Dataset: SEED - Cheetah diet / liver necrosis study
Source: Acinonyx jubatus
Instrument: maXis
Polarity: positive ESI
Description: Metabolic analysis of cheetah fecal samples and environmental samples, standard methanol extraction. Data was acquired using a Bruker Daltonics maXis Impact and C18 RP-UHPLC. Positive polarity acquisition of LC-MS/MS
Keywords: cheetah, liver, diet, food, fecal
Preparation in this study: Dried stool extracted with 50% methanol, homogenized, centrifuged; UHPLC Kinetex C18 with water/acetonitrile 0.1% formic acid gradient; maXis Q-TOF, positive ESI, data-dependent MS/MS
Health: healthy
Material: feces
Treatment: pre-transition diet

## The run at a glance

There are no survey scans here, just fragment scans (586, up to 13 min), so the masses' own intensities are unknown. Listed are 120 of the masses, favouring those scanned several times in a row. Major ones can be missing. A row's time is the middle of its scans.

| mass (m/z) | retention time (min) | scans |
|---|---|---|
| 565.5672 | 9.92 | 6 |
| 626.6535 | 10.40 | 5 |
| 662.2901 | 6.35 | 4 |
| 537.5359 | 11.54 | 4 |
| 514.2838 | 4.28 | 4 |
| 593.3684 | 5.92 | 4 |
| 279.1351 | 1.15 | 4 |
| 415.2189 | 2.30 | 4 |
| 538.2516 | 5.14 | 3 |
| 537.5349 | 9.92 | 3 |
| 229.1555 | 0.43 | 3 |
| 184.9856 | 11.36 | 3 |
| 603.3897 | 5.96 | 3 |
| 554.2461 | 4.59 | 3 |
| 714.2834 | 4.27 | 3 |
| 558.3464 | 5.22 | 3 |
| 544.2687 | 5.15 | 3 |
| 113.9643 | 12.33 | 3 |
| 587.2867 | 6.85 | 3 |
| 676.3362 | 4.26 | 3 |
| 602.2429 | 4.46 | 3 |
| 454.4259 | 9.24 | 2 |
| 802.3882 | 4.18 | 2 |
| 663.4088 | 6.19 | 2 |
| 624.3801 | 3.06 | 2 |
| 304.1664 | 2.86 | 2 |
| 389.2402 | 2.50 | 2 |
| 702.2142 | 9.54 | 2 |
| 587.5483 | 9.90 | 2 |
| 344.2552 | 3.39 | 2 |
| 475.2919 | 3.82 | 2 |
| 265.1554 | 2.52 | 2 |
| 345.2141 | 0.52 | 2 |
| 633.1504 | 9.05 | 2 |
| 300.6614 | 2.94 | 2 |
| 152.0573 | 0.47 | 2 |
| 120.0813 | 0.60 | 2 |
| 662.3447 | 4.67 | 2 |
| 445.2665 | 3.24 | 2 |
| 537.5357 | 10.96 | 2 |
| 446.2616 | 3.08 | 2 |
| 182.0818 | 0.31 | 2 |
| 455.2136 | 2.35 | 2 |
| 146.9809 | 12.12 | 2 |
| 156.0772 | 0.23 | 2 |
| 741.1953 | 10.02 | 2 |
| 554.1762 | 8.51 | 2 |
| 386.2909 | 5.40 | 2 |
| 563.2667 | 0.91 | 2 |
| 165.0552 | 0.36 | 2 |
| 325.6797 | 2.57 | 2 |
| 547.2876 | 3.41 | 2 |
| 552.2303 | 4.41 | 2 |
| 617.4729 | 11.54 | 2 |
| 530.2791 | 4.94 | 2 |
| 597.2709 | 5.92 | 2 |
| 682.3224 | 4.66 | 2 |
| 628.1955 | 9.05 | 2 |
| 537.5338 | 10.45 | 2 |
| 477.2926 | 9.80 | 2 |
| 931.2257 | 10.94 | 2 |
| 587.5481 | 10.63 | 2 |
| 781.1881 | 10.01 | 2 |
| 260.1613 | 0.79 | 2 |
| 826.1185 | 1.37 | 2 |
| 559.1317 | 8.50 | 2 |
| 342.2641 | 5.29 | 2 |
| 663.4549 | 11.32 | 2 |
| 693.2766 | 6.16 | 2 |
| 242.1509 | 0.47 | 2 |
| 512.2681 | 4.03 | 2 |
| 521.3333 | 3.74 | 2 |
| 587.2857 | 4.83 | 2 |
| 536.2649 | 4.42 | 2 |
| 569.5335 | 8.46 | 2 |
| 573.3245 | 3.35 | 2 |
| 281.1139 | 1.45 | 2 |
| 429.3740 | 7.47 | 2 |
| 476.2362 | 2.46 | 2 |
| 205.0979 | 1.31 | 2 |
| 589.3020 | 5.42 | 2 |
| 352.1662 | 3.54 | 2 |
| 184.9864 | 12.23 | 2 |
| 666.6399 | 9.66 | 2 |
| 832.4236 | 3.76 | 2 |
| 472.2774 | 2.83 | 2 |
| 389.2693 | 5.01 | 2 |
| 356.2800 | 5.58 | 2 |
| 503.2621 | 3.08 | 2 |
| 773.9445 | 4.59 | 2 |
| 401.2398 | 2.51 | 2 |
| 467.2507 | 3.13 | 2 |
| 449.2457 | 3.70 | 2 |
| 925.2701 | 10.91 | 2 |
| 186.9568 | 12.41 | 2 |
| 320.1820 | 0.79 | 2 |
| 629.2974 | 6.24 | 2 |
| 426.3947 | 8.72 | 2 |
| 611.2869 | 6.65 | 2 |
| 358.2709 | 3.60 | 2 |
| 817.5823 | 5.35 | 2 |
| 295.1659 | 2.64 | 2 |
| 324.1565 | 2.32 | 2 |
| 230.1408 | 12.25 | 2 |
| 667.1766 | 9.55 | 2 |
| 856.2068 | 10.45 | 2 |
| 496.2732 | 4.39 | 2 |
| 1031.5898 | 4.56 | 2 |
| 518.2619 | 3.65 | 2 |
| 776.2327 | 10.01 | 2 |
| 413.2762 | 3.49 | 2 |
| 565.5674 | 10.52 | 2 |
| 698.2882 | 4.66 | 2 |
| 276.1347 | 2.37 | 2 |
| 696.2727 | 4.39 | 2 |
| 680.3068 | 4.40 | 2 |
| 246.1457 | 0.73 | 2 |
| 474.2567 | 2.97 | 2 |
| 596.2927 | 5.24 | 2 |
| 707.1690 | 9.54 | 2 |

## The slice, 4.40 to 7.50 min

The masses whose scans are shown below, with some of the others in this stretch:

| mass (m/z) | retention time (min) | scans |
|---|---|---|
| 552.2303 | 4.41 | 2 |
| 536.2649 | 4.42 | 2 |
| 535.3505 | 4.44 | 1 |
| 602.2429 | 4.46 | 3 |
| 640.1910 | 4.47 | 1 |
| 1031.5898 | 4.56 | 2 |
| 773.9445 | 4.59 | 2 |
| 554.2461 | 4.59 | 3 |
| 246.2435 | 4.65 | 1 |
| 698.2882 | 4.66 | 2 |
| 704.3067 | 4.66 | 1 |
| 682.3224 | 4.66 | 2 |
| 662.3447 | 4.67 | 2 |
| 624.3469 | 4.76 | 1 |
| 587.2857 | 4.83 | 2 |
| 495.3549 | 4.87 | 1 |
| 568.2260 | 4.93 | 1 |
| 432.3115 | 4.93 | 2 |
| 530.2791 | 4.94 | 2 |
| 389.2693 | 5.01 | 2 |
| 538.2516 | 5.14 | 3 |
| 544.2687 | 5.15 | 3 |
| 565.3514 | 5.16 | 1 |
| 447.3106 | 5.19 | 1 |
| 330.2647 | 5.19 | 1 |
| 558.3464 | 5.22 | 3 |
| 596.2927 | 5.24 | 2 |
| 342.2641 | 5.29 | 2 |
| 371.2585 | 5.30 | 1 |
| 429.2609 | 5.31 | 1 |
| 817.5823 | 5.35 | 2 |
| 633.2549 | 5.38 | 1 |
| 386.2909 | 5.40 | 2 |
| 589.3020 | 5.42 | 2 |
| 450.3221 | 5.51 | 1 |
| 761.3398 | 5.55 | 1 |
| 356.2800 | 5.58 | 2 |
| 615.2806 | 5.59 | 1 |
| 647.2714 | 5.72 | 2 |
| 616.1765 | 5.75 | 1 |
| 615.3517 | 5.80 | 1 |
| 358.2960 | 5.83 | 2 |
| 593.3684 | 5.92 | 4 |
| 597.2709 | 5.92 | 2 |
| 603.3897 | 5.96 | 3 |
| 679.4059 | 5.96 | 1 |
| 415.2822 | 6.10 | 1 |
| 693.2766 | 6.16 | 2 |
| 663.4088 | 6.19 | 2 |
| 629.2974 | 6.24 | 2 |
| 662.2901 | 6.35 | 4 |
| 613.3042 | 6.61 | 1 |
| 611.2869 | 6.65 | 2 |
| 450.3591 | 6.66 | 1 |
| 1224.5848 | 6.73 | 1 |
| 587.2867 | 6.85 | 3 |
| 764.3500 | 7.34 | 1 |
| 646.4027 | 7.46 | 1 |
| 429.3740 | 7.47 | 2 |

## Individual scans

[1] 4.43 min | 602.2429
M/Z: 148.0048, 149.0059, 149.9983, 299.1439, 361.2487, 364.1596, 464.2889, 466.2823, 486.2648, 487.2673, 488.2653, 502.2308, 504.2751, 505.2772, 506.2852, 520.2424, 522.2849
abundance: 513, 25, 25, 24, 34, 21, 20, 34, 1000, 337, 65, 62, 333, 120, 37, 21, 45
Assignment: [M+Na]+ of C26H45NO9S2: taurodeoxycholic acid 3-sulfate, CC(CCC(=O)NCCS(=O)(=O)O)C1CCC2C3CCC4CC(OS(=O)(=O)O)CCC4(C)C3CC(O)C12C, or an isomer much like it.
Chance of each structure for C26H45NO9S2 [M+Na]+: taurodeoxycholic acid 3-sulfate, CC(CCC(=O)NCCS(=O)(=O)O)C1CCC2C3CCC4CC(OS(=O)(=O)O)CCC4(C)C3CC(O)C12C, p=0.36; Taurochenodeoxycholic acid 3-sulfate, CC(CCC(=O)NCCS(=O)(=O)O)C1CCC2C3C(O)CC4CC(OS(=O)(=O)O)CCC4(C)C3CCC12C, p=0.08; Taurochenodeoxycholic acid 7-sulfate, CC(CCC(=O)NCCS(=O)(=O)O)C1CCC2C3C(OS(=O)(=O)O)CC4CC(O)CCC4(C)C3CCC12C, p=0.05; other, p=0.51

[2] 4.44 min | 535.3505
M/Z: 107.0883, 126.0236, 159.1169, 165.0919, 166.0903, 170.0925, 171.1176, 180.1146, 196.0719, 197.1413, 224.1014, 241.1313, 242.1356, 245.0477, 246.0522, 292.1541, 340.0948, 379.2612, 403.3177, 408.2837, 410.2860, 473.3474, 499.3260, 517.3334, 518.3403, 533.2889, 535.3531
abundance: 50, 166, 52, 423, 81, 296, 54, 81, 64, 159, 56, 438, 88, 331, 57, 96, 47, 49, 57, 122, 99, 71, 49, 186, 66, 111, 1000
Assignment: Ion formula probably C28H47N4O6+. A better scan would help confirm this.

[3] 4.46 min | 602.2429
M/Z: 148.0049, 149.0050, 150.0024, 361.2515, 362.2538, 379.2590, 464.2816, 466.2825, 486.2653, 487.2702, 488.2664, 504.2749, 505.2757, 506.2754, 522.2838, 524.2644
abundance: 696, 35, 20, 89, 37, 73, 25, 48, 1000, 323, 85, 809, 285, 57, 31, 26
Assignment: [M+Na]+ of C26H45NO9S2; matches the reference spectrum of CC(CCC(=O)NCCS(=O)(=O)O)C1CCC2C3CCC4CC(OS(=O)(=O)O)CCC4(C)C3CC(O)C12C. The spectrum does not separate it from CC(CCC(=O)NCCS(=O)(=O)O)C1CCC2C3C(O)CC4CC(OS(=O)(=O)O)CCC4(C)C3CCC12C.

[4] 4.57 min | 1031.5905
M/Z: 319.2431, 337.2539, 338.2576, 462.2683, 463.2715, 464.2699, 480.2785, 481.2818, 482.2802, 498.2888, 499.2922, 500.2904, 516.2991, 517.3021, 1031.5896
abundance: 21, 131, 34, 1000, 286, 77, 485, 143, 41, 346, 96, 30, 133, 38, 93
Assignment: The ion is C52H91N2O14S2+.

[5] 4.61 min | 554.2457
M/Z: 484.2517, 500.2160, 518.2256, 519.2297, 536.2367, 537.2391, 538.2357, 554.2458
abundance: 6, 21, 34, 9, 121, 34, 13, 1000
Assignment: Ranked ion formulas (unconfirmed): C21H41NNaO14+ 0.09. Neutral losses: H2O to 536.2367, 2 H2O to 518.2256, 3 H2O to 500.2160.

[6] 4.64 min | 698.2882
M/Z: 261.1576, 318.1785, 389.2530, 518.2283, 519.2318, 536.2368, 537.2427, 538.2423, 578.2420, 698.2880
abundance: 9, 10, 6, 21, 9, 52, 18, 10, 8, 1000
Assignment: Neutral losses: C6H10O5 to 536.2368, C6H12O6 to 518.2283.

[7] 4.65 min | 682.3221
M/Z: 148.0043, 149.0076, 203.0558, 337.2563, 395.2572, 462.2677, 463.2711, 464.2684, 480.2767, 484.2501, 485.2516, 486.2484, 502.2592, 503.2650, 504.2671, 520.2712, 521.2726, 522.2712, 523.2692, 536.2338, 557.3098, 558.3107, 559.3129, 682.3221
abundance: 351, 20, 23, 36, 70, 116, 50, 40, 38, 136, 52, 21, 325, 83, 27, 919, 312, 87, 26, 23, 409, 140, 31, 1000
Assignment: Likely formula C32H53NO11S ([M+Na]+, ion C32H53NNaO11S+). Class: Steroids and steroid derivatives.
Chance of each structure for C32H53NO11S [M+Na]+: CC(CCC(=O)NCCS(=O)(=O)O)C1CCC2C3C(=O)CC4CC(OC5OC(CO)C(O)C(O)C5O)CCC4(C)C3CCC12C (in silico), p=0.14; CC(CCC(=O)NCCS(=O)(=O)O)C1CCC2C3C(OC4OC(CO)C(O)C(O)C4O)CC4CC(=O)CCC4(C)C3CCC12C (in silico), p=0.04; other, p=0.82

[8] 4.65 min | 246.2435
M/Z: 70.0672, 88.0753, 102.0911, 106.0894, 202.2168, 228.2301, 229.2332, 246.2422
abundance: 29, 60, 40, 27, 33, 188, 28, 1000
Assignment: The ion is C14H32NO2+. A better scan would help confirm this.

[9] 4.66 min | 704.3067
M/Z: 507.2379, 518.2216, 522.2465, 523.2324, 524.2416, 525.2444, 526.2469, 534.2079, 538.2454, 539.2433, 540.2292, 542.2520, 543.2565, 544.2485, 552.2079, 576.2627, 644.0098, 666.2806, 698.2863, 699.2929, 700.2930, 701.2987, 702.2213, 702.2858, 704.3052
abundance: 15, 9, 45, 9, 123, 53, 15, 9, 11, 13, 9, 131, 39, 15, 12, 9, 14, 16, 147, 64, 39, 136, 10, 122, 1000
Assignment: Comes out with scan 7, and together they fit one molecule, C32H53NO11S, as [M+Na]+ there and [M+2Na-H]+ here. Going by this scan only: Neutral losses: C6H10O5 to 542.2520, C6H12O6 to 524.2416.

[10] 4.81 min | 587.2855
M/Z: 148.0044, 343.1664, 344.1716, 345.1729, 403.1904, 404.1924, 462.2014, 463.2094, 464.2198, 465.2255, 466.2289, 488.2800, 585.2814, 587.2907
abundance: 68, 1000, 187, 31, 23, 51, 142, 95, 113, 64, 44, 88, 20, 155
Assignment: Peaks explained: 488.2800 C31H38NO4+, 464.2198 C26H30N3O5+, 462.2014 C26H28N3O5+, 343.1664 C19H23N2O4+. Ion formula probably C33H39N4O6+.

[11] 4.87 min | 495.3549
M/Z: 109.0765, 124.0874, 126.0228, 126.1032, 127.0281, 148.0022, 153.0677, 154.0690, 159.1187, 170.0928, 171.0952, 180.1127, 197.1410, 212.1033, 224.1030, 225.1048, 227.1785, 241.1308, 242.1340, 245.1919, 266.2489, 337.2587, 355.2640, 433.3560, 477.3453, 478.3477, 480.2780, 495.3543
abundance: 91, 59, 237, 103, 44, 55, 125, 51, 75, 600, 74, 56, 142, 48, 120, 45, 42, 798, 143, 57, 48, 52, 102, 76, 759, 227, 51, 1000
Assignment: Likely formula C26H46N4O5 ([M+H]+, ion C26H47N4O5+).
Chance of each structure for C26H46N4O5 [M+H]+: Cn1cncc1CC(NC(=O)CCNC(=O)CCCCCCCCCCCCCCCO)C(=O)O (in silico), p=0.10; CCCCCCCCCCCCCC(O)CC(=O)NCCC(=O)NC(Cc1cncn1C)C(=O)O (in silico), p=0.08; other, p=0.82

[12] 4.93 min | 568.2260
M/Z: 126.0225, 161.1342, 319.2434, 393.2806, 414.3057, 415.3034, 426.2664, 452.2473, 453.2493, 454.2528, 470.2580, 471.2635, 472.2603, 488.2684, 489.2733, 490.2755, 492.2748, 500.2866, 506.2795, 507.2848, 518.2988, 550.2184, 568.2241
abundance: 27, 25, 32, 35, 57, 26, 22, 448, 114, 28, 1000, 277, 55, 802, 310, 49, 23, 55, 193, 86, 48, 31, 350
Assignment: Ranked ion formulas (unconfirmed): C27H40NO8P2+ 0.09. Neutral losses: SO3 to 488.2684.

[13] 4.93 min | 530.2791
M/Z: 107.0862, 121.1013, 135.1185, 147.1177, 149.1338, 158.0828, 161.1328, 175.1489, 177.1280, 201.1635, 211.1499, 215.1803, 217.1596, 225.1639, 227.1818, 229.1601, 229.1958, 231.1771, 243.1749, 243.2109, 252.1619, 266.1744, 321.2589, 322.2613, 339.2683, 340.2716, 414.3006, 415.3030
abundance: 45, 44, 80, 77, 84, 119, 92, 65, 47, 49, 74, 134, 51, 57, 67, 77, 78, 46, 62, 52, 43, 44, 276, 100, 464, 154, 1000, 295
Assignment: Assigned ions: 339.2683 C24H35O+, 321.2589 C24H33+, 215.1803 C16H23+. Tentatively glycodeoxycholic acid 3-sulfate, CC(CCC(=O)NCC(=O)O)C1CCC2C3CCC4CC(OS(=O)(=O)O)CCC4(C)C3CC(O)C12C (C26H43NO8S, [M+H]+). Class: Steroids and steroid derivatives.
Chance of each structure for C26H43NO8S [M+H]+: glycodeoxycholic acid 3-sulfate, CC(CCC(=O)NCC(=O)O)C1CCC2C3CCC4CC(OS(=O)(=O)O)CCC4(C)C3CC(O)C12C, p=0.56; CC(CCC(=O)NCC(=O)O)C1CCC2C3C(O)CC4CC(OS(=O)(=O)O)CCC4(C)C3CCC12C, p=0.09; glycochenodeoxycholic acid 7-sulfate, CC(CCC(=O)NCC(=O)O)C1CCC2C3C(OS(=O)(=O)O)CC4CC(O)CCC4(C)C3CCC12C, p=0.05; other, p=0.30

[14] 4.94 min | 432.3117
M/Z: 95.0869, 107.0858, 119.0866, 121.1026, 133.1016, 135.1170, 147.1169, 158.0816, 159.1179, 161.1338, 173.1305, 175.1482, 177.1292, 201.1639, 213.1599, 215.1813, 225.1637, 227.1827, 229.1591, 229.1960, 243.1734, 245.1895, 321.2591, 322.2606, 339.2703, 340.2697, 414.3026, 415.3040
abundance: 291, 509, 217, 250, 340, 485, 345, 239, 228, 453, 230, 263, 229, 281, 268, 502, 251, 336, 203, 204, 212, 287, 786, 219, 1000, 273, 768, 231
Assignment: Peaks explained: 414.3026 C26H40NO3+, 339.2703 C24H35O+, 321.2591 C24H33+, 215.1813 C16H23+, 135.1170 C10H15+, 107.0858 C8H11+. The ion is C26H42NO4+.

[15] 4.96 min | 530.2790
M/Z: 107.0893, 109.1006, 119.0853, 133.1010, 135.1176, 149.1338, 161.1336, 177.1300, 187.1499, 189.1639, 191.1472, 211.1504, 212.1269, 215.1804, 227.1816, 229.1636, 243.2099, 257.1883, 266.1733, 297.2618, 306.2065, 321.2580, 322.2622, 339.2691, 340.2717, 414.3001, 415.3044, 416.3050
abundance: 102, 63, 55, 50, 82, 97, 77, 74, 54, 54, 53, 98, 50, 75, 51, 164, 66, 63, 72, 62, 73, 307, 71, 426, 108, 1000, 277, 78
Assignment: Assigned product ions: 339.2691 C24H35O+, 321.2580 C24H33+, 229.1636 C13H25OS+. The ion is C26H44NO8S+.

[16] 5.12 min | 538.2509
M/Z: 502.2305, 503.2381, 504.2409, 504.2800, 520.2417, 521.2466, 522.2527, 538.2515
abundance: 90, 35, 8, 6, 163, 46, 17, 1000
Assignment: Ion formula probably C30H34F2N3O4+. A better scan would help confirm this.
Chance of each structure for C30H33F2N3O4 [M+H]+: CC(C)(O)c1ccc(CN2CCC(c3ccc4ncc(C5CCC(=O)NC5=O)cc4c3F)C(C)(O)C2)cc1F, p=0.26; Cc1cccc(C(F)F)c1Oc1ccc(C(C)(C)O)cc1-c1cn(C)c(=O)c2[nH]c(C(=O)NC(C)(C)C)cc12, p=0.06; Cc1cc(F)cc(C)c1Oc1ccc(C(C)(O)CF)cc1-c1cn(C)c(=O)c2[nH]c(C(=O)NC(C)(C)C)cc12, p=0.03; other, p=0.65

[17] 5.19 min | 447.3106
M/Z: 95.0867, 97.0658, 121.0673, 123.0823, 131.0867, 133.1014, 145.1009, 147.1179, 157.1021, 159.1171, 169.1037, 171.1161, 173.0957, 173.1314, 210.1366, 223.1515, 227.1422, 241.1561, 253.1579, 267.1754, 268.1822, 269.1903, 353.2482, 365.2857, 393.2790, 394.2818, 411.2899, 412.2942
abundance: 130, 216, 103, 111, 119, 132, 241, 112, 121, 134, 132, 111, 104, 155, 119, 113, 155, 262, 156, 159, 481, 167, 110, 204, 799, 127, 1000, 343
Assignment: Peaks explained: 411.2899 C27H39O3+, 393.2790 C27H37O2+. Tentatively 7alpha,12alpha-dihydroxy-3-oxocholest-4-en-27-oic acid, CC(CCCC(C)C1CCC2C3C(O)CC4=CC(=O)CCC4(C)C3CC(O)C12C)C(=O)O (C27H42O5, [M+H]+).
Chance of each structure for C27H42O5 [M+H]+: 7alpha,12alpha-dihydroxy-3-oxocholest-4-en-27-oic acid, CC(CCCC(C)C1CCC2C3C(O)CC4=CC(=O)CCC4(C)C3CC(O)C12C)C(=O)O, p=0.68; CC(CCC(=O)C(C)(C)O)C1CCC2C3C(O)CC4=CC(=O)CCC4(C)C3CC(O)C12C, p=0.05; other, p=0.27

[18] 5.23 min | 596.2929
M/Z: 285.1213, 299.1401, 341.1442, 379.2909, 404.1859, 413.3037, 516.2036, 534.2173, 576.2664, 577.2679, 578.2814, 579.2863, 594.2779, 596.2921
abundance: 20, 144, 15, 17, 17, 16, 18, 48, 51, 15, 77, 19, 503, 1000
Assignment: Ion formula probably C26H46NO14+. A better scan would help confirm this.

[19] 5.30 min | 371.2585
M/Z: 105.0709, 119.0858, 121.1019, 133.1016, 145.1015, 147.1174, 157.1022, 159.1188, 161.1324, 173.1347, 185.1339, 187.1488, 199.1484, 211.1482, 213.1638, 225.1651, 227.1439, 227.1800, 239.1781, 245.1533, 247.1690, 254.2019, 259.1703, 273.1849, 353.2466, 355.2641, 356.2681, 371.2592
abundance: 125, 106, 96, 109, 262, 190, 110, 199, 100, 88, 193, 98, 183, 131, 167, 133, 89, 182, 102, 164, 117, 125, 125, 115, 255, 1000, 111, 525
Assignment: The ion is C24H35O3+.

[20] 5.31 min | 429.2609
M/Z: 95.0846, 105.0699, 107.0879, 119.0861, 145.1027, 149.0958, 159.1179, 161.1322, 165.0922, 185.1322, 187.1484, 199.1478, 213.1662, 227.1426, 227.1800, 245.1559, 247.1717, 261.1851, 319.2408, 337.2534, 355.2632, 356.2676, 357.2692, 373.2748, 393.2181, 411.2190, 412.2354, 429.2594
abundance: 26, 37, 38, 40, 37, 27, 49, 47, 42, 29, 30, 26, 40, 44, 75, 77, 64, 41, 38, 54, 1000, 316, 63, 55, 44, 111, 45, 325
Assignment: Tentatively 3-Dehydrocholic acid, CC(CCC(=O)O)C1CCC2C3C(O)CC4CC(=O)CCC4(C)C3CC(O)C12C or a related isomer (C24H38O5, [M+Na]+). A better scan would help confirm this.
Chance of each structure for C24H38O5 [M+Na]+: 3-Dehydrocholic acid, CC(CCC(=O)O)C1CCC2C3C(O)CC4CC(=O)CCC4(C)C3CC(O)C12C, p=0.29; CC(CCC(=O)O)C1CCC2C3CCC4CC(O)CC(=O)C4(C)C3CC(O)C12C, p=0.03; other, p=0.68

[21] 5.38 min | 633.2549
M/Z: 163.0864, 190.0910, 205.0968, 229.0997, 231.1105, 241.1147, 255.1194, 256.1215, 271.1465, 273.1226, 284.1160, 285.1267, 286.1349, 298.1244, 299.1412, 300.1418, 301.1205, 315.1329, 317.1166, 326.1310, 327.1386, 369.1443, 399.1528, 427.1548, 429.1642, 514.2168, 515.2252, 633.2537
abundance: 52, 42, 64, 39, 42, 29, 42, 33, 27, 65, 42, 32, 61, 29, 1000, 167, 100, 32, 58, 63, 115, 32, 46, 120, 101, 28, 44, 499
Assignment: Assigned ions: 327.1386 C23H19O2+, 301.1205 C16H17N2O4+, 299.1412 C17H19N2O3+, 205.0968 C11H13N2O2+. Ion formula probably C33H37N4O9+.

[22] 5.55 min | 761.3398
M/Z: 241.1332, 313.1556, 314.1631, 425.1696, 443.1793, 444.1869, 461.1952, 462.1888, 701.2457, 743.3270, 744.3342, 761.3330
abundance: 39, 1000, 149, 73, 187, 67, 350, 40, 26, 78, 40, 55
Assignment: Likely formula C40H48N4O11 ([M+H]+, ion C40H49N4O11+).

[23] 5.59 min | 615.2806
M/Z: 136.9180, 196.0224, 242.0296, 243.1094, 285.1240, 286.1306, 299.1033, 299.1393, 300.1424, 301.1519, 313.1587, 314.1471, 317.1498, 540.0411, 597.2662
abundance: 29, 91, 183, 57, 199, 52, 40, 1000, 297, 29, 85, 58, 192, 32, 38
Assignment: Ion formula probably C34H39N4O7+.

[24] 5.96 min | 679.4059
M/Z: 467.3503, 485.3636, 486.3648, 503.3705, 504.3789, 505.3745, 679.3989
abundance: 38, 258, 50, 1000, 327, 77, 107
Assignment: Likely formula C35H60O11 ([M+Na]+, ion C35H60NaO11+).

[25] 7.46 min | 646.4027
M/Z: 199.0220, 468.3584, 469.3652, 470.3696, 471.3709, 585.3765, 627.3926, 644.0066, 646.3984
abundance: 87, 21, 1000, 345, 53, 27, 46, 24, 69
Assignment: Unassigned.

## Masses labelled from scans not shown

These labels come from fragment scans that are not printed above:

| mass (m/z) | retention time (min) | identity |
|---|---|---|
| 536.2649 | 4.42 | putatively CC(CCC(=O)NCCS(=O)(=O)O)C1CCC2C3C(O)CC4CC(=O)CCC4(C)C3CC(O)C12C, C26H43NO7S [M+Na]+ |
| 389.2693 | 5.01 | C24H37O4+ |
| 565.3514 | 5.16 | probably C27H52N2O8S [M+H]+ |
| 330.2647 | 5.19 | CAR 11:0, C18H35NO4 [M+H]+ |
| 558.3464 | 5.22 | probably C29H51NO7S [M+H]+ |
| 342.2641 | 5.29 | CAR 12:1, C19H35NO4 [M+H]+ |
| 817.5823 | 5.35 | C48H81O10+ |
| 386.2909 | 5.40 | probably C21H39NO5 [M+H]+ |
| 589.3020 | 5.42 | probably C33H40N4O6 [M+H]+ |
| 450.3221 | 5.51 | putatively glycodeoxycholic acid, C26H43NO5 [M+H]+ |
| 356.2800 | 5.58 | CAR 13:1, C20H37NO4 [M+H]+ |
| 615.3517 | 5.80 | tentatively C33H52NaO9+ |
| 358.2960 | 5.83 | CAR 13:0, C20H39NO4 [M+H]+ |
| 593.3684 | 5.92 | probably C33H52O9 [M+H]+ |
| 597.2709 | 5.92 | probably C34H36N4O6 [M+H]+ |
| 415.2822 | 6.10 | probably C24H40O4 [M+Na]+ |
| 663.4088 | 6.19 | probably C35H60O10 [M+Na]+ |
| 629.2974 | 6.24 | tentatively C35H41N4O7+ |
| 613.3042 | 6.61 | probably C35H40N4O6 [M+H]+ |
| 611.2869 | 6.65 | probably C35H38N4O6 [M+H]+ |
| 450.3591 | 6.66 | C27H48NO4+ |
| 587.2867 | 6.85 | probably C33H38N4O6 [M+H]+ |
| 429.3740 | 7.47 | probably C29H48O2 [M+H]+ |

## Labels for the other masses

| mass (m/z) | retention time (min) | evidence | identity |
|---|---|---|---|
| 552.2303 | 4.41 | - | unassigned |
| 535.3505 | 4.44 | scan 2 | tentatively C28H47N4O6+ |
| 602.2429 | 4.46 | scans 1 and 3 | taurodeoxycholic acid 3-sulfate or an isomer, C26H45NO9S2 [M+Na]+ |
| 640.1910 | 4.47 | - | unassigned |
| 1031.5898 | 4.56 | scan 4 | C52H91N2O14S2+ |
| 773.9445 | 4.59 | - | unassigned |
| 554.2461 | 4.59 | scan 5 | unassigned |
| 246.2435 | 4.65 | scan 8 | probably C14H32NO2+ |
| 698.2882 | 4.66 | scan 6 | unassigned |
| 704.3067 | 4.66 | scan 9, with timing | probably [M+2Na-H]+ of the molecule that gives 682.3224 (C32H53NO11S) |
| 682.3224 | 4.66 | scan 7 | probably C32H53NO11S [M+Na]+ |
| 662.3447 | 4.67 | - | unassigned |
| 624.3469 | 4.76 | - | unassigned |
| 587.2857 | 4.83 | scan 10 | tentatively C33H39N4O6+ |
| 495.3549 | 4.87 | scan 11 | probably C26H46N4O5 [M+H]+ |
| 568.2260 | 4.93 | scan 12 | unassigned |
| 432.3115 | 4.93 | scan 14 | C26H42NO4+ |
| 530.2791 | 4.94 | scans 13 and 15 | tentatively glycodeoxycholic acid 3-sulfate, C26H43NO8S [M+H]+ |
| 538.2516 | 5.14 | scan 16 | tentatively C30H34F2N3O4+ |
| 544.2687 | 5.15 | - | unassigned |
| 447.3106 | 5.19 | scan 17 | tentatively 7alpha,12alpha-dihydroxy-3-oxocholest-4-en-27-oic acid, C27H42O5 [M+H]+ |
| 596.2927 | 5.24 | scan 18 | tentatively C26H46NO14+ |
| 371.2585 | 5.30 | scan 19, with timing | probably [M+H-2H2O]+ of the molecule that gives 429.2609 (tentatively 3-Dehydrocholic acid or an isomer) |
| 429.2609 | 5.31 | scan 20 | tentatively 3-Dehydrocholic acid or an isomer, C24H38O5 [M+Na]+ |
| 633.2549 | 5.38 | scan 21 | tentatively C33H37N4O9+ |
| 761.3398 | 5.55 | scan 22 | probably C40H48N4O11 [M+H]+ |
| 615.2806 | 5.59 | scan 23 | tentatively C34H39N4O7+ |
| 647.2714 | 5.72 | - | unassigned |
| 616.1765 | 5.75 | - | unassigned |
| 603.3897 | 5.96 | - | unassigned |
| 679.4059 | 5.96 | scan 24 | probably C35H60O11 [M+Na]+ |
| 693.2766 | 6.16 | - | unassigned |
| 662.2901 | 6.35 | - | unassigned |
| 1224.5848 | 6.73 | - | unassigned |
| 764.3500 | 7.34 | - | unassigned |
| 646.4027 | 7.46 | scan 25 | unassigned |

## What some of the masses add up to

- At 4.66 min, 2 masses probably come from one molecule, C32H53NO11S: 682.3224 [M+Na]+ and 704.3067 [M+2Na-H]+.
- At 5.31 min, 2 masses probably come from one molecule, tentatively 3-Dehydrocholic acid or an isomer (C24H38O5): 429.2609 [M+Na]+ and 371.2585 [M+H-2H2O]+.